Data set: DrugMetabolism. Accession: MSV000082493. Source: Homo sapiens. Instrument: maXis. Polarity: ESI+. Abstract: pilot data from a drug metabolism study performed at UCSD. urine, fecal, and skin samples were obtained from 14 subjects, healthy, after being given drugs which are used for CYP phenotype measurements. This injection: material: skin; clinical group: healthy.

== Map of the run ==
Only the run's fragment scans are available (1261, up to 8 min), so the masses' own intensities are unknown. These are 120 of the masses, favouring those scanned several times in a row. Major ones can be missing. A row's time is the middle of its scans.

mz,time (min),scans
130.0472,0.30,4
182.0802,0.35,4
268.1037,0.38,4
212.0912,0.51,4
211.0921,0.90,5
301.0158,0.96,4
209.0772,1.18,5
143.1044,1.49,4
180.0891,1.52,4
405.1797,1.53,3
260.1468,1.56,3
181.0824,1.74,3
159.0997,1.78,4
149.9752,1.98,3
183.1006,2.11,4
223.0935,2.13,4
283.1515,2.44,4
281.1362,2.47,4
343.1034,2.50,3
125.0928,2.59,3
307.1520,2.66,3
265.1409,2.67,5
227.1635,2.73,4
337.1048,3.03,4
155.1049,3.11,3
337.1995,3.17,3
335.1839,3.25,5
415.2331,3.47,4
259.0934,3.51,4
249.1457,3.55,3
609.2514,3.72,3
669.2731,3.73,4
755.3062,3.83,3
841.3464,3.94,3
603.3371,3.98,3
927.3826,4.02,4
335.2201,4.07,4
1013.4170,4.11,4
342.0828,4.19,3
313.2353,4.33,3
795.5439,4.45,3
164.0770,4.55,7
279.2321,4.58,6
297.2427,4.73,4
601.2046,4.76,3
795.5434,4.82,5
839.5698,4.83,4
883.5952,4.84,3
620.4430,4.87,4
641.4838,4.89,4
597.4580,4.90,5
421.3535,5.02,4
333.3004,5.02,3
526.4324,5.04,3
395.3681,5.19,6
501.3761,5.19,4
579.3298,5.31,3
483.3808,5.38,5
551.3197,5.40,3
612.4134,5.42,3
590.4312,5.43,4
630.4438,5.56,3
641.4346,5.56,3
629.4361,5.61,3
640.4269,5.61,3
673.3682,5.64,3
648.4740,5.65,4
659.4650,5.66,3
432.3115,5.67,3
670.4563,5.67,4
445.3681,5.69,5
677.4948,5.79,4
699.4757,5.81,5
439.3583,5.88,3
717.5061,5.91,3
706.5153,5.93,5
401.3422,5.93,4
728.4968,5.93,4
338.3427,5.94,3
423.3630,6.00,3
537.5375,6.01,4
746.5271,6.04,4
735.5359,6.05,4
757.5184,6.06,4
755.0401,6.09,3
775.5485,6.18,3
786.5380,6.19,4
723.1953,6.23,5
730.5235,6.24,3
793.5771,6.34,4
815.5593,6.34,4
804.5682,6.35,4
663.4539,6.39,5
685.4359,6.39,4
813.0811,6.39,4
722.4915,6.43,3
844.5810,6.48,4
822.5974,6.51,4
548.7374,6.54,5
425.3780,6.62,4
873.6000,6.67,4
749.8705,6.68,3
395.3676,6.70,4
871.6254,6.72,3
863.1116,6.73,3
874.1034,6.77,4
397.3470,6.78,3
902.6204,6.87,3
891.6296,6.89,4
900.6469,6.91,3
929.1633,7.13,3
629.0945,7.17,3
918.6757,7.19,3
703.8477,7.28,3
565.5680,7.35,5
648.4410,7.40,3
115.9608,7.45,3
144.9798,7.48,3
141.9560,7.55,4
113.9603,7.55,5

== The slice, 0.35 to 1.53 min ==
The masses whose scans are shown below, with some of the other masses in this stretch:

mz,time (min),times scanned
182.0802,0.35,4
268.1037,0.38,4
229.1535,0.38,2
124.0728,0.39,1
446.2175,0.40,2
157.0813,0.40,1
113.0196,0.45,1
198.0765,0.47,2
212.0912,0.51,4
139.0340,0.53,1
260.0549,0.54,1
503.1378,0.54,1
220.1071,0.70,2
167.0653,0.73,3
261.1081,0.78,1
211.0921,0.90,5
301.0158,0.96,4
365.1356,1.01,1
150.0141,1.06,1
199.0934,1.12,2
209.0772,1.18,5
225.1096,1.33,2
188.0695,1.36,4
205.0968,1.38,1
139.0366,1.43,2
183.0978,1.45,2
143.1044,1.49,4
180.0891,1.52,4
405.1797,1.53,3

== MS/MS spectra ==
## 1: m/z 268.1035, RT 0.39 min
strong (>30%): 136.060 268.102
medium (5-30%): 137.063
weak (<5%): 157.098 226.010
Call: [M+H]+ of C10H13N5O4; a weak lead is Adenosine, Nc1ncnc2c1ncn2C1OC(CO)C(O)C1O or something close to it. A better scan would help confirm this. (p = 0.61).
Chance of each structure for C10H13N5O4 [M+H]+: Adenosine, Nc1ncnc2c1ncn2C1OC(CO)C(O)C1O, p=0.30 | other, p=0.70

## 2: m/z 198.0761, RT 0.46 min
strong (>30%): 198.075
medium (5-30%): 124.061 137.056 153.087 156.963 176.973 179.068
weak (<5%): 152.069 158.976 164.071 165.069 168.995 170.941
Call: Likely formula C9H11NO4 ([M+H]+, ion C9H12NO4+).

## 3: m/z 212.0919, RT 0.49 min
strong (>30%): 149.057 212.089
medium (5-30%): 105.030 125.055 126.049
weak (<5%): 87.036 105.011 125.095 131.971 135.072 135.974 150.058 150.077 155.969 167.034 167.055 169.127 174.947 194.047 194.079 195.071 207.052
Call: Tentative composition C10H14NO4+. (p = 0.60).
Peaks: 212.089 C10H14NO4+ precursor | 194.079 C10H12NO3+ | 167.034 C8H7O4+ | 149.057 C9H9O2+
Chance of each structure for C10H10O4 [M+NH4]+: 2-formyloxyethyl benzoate, O=COCCOC(=O)c1ccccc1 (in silico), p=0.15 | other, p=0.85

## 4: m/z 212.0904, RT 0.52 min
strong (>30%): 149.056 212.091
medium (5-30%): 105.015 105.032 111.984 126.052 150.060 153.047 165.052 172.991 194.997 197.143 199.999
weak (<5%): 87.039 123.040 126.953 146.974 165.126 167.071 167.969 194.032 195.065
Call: Likely formula C10H10O4 ([M+NH4]+, ion C10H14NO4+).

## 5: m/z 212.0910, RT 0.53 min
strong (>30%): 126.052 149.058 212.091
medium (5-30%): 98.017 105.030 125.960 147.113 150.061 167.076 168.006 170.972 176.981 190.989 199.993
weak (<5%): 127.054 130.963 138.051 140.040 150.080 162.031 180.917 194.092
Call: Likely formula C10H10O4 ([M+NH4]+, ion C10H14NO4+). (p = 0.73).
Peaks: 212.091 C10H14NO4+ precursor | 149.058 C9H9O2+
Chance of each structure for C10H10O4 [M+NH4]+: 2-formyloxyethyl benzoate, O=COCCOC(=O)c1ccccc1 (in silico), p=0.19 | other, p=0.81

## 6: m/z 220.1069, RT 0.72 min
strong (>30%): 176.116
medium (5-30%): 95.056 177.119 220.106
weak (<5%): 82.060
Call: Candidate ion formulas, none certain: C11H14N3O2+, score 0.22. Losses from the precursor: CO2 to 176.116.

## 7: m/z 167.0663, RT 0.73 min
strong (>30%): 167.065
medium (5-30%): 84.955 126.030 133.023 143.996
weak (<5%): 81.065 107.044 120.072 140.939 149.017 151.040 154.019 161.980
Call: Losses from the precursor: C2H4O2 to 107.044, C3H2O3 to 81.065.

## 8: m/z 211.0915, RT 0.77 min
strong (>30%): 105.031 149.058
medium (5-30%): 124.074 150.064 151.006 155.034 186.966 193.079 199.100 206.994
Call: Tentative composition C9H16NaO4+. A better scan would help confirm this.

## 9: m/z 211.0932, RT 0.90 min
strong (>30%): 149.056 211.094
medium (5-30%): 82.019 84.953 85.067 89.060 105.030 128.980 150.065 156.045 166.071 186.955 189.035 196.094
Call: Tentative composition C9H16NaO4+. A better scan would help confirm this. (p = 0.80).
Peaks: 211.094 C9H16NaO4+ precursor | 149.056 C7H10NaO2+ | 105.030 C5H6NaO+ | 89.060 C4H9O2+

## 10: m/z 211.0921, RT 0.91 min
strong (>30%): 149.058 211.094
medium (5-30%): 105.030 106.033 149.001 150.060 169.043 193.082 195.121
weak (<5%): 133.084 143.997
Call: Tentative composition C9H16NaO4+. A better scan would help confirm this.

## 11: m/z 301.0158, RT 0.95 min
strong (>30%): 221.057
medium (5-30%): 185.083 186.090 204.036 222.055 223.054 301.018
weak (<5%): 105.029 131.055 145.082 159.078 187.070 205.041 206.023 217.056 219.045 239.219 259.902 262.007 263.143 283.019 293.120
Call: Candidate ion formulas, none certain: C10H10ClN4O3S+, score 0.11. Losses from the precursor: SO3 to 221.057.

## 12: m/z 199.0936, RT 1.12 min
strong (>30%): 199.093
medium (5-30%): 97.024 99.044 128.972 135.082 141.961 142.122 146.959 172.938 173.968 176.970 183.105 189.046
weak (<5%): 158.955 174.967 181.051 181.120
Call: Tentative composition C8H16NaO4+. Another ion of the same compound would help confirm this.

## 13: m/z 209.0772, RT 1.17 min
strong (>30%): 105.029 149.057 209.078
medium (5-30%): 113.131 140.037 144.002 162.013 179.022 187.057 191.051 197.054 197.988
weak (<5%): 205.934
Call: Tentative composition C9H14NaO4+. A better scan would help confirm this. (p = 0.77).
Peaks: 209.078 C9H14NaO4+ precursor | 149.057 C7H10NaO2+ | 105.029 C5H6NaO+

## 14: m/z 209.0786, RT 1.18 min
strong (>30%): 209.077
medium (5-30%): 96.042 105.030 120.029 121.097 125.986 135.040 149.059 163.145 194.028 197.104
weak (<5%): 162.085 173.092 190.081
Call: Tentative composition C9H14NaO4+. A better scan would help confirm this. (p = 0.77).
Peaks: 209.077 C9H14NaO4+ precursor | 149.059 C9H9O2+ | 135.040 C6H8NaO2+ | 105.030 C5H6NaO+

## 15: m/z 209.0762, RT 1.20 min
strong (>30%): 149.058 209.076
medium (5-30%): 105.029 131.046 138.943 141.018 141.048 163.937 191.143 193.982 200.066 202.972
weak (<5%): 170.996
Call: Tentative composition C9H14NaO4+. A better scan would help confirm this. (p = 0.76).
Peaks: 209.076 C9H14NaO4+ precursor | 131.046 C7H8NaO+ | 105.029 C5H6NaO+

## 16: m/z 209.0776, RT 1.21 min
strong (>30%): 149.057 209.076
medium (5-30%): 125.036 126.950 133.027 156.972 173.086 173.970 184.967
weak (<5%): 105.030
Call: Tentative composition C9H14NaO4+. A better scan would help confirm this. (p = 0.75).
Peaks: 209.076 C9H14NaO4+ precursor | 149.057 C7H10NaO2+ | 105.030 C5H6NaO+

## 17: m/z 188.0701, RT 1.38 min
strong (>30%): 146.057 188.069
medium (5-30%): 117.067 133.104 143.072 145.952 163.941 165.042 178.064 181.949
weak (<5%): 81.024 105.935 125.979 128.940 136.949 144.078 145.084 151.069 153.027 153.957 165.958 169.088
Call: Tentative composition C11H10NO2+.

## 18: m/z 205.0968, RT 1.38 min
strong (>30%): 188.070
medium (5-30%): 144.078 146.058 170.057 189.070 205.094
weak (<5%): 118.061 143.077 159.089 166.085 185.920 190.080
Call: Likely Tryptophan, NC(Cc1c[nH]c2ccccc12)C(=O)O (C11H12N2O2, [M+H]+). (p = 0.72). Likely class: Indoles and derivatives. A better scan would help confirm this.
Peaks: 188.070 C11H10NO2+ | 146.058 C9H8NO+
Chance of each structure for C11H12N2O2 [M+H]+: Tryptophan, NC(Cc1c[nH]c2ccccc12)C(=O)O, p=0.72 | other, p=0.28

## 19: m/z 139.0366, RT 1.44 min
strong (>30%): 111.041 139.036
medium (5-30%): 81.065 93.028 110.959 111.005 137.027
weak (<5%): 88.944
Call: The ion is C5H8NaO3+. A better scan would help confirm this. (p = 0.98).
Peaks: 139.036 C5H8NaO3+ precursor | 111.041 C4H8NaO2+ | 111.005 C3H4NaO3+
Chance of each structure for C5H8O3 [M+Na]+: 5-oxopentanoate, O=CCCCC(=O)O, p=0.08 | cyclobutanecarboperoxoic acid, O=C(OO)C1CCC1, p=0.06 | methyl 1-hydroxycyclopropane-1-carboxylate, COC(=O)C1(O)CC1, p=0.06 | 3-oxobutyl formate, CC(=O)CCOC=O, p=0.03 | other, p=0.77

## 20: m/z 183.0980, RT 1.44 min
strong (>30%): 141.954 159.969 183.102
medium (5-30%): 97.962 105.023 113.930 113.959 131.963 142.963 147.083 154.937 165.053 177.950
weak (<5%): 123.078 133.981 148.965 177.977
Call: Reads as inorganic or metal-containing ion. A better scan would help confirm this. (p = 0.78)

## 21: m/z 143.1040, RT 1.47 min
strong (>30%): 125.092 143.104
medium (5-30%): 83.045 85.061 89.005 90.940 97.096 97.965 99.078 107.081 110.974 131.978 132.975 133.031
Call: Tentative composition C6H16NaO2+. Another ion of the same compound would help confirm this.

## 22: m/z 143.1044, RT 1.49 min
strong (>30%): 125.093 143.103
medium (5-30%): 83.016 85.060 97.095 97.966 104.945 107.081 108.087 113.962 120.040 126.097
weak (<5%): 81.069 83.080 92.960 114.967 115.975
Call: Tentative composition C6H16NaO2+. Another ion of the same compound would help confirm this. (p = 0.82).
Peaks: 143.103 C6H16NaO2+ precursor | 125.093 C6H14NaO+

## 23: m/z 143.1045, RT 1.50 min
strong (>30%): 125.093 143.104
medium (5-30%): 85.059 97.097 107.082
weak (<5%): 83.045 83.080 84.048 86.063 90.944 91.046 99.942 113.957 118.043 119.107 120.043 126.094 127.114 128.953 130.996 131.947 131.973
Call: Tentative composition C6H16NaO2+. Another ion of the same compound would help confirm this. (p = 0.80).
Peaks: 143.104 C6H16NaO2+ precursor | 125.093 C6H14NaO+

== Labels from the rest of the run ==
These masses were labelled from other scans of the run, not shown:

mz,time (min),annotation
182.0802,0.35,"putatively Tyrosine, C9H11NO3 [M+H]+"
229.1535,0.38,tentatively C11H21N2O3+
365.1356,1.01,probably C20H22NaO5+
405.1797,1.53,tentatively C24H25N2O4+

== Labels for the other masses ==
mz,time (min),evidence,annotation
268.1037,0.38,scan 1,"tentatively Adenosine or an isomer, C10H13N5O4 [M+H]+"
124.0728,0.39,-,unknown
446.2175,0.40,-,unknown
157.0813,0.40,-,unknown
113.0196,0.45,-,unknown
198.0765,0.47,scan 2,probably C9H11NO4 [M+H]+
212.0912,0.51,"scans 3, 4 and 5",probably C10H10O4 [M+NH4]+
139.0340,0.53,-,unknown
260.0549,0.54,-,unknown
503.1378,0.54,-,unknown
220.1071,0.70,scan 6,unknown
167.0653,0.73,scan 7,unknown
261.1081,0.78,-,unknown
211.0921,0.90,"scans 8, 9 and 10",tentatively C9H16NaO4+
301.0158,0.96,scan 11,unknown
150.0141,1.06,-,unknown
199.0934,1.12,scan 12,tentatively C8H16NaO4+
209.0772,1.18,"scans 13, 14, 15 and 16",tentatively C9H14NaO4+
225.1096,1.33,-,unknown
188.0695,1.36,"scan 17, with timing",probably [M+H-NH3]+ of the molecule that gives 205.0968 (likely Tryptophan)
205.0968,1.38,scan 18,"likely Tryptophan, C11H12N2O2 [M+H]+"
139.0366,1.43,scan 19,probably C5H8NaO3+
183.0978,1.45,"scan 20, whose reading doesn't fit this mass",unknown
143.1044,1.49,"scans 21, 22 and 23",tentatively C6H16NaO2+
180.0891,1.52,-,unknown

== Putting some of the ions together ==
- At 1.38 min, 2 masses probably come from one molecule, likely Tryptophan (C11H12N2O2): 205.0968 [M+H]+ and 188.0695 [M+H-NH3]+.